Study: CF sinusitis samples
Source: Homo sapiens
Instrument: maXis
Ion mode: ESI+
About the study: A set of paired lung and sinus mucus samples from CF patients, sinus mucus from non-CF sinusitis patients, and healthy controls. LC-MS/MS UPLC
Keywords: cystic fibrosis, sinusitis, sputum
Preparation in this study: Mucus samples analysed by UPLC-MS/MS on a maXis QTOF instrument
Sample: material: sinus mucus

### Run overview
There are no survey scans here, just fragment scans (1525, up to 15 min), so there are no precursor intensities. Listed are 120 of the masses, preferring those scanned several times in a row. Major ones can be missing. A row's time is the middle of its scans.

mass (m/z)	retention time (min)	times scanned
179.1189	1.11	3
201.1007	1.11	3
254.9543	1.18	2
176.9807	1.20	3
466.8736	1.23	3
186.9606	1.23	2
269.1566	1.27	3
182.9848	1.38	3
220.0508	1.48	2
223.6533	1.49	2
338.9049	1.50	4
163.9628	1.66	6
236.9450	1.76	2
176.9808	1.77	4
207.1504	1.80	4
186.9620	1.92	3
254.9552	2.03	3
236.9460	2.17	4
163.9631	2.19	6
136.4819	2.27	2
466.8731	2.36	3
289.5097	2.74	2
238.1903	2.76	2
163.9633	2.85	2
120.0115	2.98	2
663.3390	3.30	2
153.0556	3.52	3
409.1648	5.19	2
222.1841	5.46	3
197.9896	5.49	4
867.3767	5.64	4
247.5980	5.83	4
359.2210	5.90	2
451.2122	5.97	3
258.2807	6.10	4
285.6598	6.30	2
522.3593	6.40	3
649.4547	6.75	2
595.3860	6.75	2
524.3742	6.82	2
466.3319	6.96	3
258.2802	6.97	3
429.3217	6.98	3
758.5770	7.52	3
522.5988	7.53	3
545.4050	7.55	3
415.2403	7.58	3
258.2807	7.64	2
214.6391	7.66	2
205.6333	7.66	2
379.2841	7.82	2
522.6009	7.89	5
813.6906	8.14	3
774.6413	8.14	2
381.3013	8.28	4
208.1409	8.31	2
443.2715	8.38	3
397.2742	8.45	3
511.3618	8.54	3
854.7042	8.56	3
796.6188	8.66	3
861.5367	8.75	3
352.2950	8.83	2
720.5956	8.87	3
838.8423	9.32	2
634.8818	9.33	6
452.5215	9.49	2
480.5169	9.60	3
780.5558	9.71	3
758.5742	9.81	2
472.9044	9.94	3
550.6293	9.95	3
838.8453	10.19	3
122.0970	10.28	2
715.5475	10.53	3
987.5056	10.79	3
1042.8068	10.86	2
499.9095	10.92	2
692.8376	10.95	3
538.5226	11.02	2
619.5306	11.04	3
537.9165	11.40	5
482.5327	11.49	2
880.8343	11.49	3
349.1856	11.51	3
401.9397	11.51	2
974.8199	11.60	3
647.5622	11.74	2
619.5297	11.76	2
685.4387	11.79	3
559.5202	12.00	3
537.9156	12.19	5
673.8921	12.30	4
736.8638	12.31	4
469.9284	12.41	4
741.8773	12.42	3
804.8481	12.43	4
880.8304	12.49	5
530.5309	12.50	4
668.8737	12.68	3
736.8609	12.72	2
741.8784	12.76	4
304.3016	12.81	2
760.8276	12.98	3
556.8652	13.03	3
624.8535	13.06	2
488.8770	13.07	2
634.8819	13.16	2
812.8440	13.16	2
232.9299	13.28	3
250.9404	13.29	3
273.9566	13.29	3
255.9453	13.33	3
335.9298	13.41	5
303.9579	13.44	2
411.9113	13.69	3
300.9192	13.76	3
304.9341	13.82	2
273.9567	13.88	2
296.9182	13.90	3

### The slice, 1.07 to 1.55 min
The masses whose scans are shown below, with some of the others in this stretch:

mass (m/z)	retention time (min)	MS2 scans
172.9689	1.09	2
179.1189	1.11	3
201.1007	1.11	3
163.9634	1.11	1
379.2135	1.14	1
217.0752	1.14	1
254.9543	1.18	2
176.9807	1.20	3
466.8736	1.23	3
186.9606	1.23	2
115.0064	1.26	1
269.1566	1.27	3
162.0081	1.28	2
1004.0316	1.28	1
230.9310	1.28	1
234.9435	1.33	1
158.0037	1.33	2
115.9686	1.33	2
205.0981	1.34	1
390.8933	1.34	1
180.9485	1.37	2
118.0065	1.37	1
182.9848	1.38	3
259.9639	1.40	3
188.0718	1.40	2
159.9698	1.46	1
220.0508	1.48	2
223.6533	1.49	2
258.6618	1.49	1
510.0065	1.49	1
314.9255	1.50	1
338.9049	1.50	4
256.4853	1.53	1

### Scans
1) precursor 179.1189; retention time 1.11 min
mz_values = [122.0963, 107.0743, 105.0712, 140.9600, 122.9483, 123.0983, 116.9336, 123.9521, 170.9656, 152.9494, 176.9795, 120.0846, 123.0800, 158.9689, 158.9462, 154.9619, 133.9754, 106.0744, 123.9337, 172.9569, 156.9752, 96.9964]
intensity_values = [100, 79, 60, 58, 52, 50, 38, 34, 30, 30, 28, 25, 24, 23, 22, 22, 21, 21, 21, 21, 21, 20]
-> Ion formula probably C10H15N2O+. Some main peaks are unassigned, so the spectrum may be mixed.

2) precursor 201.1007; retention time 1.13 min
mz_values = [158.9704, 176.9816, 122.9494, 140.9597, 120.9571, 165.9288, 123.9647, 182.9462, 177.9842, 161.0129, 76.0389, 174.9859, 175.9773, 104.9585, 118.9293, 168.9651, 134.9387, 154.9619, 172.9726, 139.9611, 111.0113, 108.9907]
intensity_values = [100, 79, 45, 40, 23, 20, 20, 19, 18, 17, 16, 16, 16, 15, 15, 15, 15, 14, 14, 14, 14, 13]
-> Ion formula probably C10H14N2NaO+. This ion alone may not settle the call. Some main peaks are unassigned, so the spectrum may be mixed.

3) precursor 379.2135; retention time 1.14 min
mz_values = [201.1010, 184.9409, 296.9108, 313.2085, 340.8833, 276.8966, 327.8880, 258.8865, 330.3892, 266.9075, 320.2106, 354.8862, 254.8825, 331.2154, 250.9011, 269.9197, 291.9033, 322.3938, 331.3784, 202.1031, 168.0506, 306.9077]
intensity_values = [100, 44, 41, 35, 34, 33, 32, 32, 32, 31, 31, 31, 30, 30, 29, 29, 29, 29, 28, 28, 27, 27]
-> Ion formula probably C20H28N4NaO2+. This ion alone may not settle the call. Some main peaks are unassigned, so the spectrum may be mixed.

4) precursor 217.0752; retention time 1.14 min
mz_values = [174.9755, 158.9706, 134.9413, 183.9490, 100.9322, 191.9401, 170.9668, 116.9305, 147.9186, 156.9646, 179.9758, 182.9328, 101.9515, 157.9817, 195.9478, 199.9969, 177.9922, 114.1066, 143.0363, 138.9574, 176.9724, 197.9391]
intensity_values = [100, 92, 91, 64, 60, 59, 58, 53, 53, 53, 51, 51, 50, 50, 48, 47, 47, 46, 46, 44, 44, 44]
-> Ion formula probably C10H14KN2O+. This ion alone may not settle the call. Some main peaks are unassigned, so the spectrum may be mixed.

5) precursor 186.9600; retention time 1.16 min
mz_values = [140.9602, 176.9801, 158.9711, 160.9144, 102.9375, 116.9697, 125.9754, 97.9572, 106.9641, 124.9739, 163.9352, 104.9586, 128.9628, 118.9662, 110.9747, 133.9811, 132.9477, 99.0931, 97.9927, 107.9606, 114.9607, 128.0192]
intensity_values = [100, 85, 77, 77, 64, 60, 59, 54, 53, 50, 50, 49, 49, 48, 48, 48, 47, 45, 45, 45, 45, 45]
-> Reads as inorganic or metal-containing ion. Confidence 0.65.

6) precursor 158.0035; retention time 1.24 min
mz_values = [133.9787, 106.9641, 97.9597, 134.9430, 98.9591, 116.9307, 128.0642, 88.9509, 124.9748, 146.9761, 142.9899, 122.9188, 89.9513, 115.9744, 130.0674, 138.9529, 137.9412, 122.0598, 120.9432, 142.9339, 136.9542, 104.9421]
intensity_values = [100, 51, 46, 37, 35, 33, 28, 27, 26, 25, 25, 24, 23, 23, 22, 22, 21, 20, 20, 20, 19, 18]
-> Reads as inorganic or metal-containing ion. Confidence 0.65.

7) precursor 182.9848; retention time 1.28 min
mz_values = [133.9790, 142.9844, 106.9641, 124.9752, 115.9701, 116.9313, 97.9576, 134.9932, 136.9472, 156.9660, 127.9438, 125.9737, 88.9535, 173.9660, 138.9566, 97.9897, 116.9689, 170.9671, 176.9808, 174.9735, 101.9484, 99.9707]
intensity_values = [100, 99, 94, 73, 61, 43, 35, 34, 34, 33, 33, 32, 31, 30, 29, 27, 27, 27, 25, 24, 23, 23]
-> Reads as inorganic or metal-containing ion. Confidence 0.65.

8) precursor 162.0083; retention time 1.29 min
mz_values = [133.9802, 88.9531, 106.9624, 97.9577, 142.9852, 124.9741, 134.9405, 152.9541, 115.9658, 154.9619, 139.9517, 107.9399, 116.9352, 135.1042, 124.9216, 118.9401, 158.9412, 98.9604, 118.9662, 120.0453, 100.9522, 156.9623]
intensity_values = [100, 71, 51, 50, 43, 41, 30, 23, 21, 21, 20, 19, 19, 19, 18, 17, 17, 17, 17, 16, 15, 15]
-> Reads as inorganic or metal-containing ion. Confidence 0.80.

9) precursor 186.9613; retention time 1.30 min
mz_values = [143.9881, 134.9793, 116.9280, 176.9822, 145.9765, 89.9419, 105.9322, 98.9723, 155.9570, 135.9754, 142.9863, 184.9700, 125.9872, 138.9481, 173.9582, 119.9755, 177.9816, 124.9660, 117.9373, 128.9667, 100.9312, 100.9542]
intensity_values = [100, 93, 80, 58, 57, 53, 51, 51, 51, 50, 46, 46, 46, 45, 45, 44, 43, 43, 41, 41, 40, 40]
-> Reads as inorganic or metal-containing ion. Confidence 0.65.

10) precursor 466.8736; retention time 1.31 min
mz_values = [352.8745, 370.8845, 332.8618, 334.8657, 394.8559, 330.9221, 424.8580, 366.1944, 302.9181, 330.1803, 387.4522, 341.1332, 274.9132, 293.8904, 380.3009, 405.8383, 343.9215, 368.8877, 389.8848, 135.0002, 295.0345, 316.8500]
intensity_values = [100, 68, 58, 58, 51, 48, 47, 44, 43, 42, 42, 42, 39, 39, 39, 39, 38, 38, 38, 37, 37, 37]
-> Reads as inorganic or metal-containing ion. Confidence 0.65.

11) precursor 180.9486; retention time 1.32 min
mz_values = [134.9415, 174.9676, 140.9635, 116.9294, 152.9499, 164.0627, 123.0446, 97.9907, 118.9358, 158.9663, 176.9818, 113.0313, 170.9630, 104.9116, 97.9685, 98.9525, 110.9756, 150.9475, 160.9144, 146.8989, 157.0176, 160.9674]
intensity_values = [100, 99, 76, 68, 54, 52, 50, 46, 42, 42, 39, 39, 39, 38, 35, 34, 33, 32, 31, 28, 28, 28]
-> Reads as inorganic or metal-containing ion. Confidence 0.65.

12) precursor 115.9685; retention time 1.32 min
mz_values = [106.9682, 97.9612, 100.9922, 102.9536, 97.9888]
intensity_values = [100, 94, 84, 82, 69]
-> Reads as inorganic or metal-containing ion. Confidence 0.65.

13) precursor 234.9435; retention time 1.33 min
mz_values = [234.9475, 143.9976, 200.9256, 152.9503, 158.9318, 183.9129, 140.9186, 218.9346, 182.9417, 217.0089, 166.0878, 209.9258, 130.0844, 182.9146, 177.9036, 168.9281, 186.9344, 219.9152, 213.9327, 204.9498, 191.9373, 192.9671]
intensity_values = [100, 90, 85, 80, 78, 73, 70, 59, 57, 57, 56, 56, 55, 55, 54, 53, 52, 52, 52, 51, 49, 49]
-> Reads as inorganic or metal-containing ion. Confidence 0.65.

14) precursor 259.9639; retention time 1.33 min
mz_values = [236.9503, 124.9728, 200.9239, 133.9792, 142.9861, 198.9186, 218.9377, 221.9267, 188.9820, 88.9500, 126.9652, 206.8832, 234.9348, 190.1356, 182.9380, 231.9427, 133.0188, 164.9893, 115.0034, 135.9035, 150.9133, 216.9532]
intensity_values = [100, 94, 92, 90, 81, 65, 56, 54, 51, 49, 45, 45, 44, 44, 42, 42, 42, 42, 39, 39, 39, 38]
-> Reads as inorganic or metal-containing ion. Confidence 0.65.

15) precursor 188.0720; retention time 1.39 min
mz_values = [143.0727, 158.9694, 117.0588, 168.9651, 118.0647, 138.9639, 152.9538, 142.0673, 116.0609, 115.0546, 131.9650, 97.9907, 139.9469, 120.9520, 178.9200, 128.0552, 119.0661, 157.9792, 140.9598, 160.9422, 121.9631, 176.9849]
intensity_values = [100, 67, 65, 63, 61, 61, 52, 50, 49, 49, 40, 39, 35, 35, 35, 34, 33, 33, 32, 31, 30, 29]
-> Ion formula probably C11H10NO2+. Some main peaks are unassigned, so the spectrum may be mixed.

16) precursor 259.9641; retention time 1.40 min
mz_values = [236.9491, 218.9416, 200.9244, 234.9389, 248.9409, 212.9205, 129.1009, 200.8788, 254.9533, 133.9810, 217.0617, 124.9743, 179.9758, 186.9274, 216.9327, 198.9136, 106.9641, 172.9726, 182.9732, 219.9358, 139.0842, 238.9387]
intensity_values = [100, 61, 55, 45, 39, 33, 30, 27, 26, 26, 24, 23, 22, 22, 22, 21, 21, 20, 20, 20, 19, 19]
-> Reads as inorganic or metal-containing ion. Confidence 0.65.

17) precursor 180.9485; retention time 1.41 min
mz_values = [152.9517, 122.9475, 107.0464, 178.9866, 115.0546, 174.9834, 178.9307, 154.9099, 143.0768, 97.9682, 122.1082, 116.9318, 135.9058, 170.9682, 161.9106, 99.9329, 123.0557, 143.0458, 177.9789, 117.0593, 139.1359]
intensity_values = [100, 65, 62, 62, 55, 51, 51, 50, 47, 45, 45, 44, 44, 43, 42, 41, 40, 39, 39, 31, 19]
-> Reads as inorganic or metal-containing ion. Confidence 0.65.

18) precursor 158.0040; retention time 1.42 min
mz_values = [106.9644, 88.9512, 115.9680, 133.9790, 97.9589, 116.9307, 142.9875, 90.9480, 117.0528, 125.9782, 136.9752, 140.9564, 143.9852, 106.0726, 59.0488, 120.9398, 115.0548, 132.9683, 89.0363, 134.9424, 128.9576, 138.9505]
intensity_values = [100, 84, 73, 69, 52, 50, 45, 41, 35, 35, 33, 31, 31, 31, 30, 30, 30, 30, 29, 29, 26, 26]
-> Reads as inorganic or metal-containing ion. Confidence 0.65.

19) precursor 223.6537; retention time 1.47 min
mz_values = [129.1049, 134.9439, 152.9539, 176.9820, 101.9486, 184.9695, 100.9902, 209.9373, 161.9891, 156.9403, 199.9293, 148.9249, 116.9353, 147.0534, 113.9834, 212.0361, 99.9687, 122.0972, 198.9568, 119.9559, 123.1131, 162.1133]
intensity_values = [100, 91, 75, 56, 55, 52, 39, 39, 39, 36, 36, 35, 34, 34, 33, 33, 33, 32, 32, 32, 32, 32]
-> Reads as inorganic or metal-containing ion. Confidence 0.65.

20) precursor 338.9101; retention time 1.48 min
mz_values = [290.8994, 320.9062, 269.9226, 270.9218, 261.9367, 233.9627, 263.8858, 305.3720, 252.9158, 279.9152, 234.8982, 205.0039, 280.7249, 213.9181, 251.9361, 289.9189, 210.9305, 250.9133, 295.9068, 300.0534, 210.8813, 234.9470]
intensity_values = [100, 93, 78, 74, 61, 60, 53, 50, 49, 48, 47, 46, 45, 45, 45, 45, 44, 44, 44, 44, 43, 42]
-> Reads as inorganic or metal-containing ion. Confidence 0.65.

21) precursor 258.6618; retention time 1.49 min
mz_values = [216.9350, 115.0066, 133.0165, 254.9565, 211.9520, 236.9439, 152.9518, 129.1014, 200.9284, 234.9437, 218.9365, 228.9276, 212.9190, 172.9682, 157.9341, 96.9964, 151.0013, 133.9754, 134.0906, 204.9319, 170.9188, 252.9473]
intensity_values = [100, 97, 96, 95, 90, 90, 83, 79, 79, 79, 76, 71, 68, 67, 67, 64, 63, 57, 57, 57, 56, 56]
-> Reads as inorganic or metal-containing ion. Confidence 0.65.

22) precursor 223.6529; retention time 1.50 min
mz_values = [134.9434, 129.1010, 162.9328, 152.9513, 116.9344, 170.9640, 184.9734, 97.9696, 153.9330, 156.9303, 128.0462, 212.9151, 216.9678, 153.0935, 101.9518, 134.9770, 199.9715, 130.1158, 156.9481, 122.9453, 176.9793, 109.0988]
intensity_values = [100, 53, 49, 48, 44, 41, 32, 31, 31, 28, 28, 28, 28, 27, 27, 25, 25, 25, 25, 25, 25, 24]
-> Reads as inorganic or metal-containing ion. Confidence 0.65.

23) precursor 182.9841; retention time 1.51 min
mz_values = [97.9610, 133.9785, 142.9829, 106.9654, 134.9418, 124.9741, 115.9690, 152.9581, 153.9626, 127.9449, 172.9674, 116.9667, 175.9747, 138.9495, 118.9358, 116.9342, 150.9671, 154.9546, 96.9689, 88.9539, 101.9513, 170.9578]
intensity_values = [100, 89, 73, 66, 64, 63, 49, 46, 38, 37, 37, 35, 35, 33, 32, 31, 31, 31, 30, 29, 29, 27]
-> Reads as inorganic or metal-containing ion. Confidence 0.65.

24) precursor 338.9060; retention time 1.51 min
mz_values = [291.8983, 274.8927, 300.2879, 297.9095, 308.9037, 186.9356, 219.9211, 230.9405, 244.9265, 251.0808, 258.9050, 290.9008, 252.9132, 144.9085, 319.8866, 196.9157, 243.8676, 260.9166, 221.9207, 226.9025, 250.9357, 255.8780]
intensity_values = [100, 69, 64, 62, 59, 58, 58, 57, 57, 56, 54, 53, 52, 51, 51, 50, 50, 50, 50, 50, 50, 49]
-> Reads as inorganic or metal-containing ion. Confidence 0.65.

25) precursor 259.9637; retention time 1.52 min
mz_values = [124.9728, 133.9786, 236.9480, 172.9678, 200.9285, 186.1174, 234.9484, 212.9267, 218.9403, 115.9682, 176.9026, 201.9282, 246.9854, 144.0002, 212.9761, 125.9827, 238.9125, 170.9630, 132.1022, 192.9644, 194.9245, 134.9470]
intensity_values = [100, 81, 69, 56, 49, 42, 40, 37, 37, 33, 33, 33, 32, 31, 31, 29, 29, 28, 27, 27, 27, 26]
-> Reads as inorganic or metal-containing ion. Confidence 0.65.

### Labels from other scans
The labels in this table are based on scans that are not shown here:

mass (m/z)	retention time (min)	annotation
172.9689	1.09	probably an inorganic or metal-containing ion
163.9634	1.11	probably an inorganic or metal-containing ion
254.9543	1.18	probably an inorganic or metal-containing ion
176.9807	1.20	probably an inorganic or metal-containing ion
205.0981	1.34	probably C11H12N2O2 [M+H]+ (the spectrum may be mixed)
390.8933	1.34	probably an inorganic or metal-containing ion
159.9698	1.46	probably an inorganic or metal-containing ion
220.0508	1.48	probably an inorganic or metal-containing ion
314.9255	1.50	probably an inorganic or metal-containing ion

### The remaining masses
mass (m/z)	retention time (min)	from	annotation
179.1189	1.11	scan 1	tentatively C10H15N2O+ (the spectrum may be mixed)
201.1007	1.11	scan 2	tentatively C10H14N2NaO+ (the spectrum may be mixed)
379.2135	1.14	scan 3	tentatively C20H28N4NaO2+ (the spectrum may be mixed)
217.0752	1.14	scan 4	tentatively C10H14KN2O+ (the spectrum may be mixed)
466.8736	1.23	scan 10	probably an inorganic or metal-containing ion
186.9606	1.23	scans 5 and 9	probably an inorganic or metal-containing ion
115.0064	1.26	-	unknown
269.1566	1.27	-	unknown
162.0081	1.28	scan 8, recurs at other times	probably an inorganic or metal-containing ion (perhaps background, or a peak's tail)
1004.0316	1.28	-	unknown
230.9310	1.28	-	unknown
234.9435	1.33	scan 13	probably an inorganic or metal-containing ion
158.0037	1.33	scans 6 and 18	probably an inorganic or metal-containing ion
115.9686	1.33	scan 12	probably an inorganic or metal-containing ion
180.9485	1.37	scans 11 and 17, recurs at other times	probably an inorganic or metal-containing ion (perhaps background, or a peak's tail)
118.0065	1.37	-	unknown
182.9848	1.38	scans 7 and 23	probably an inorganic or metal-containing ion
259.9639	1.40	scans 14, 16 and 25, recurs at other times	probably an inorganic or metal-containing ion (perhaps background, or a peak's tail)
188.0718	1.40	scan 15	tentatively C11H10NO2+ (the spectrum may be mixed)
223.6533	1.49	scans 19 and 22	probably an inorganic or metal-containing ion
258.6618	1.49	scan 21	probably an inorganic or metal-containing ion
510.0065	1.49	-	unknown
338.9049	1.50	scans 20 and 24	probably an inorganic or metal-containing ion
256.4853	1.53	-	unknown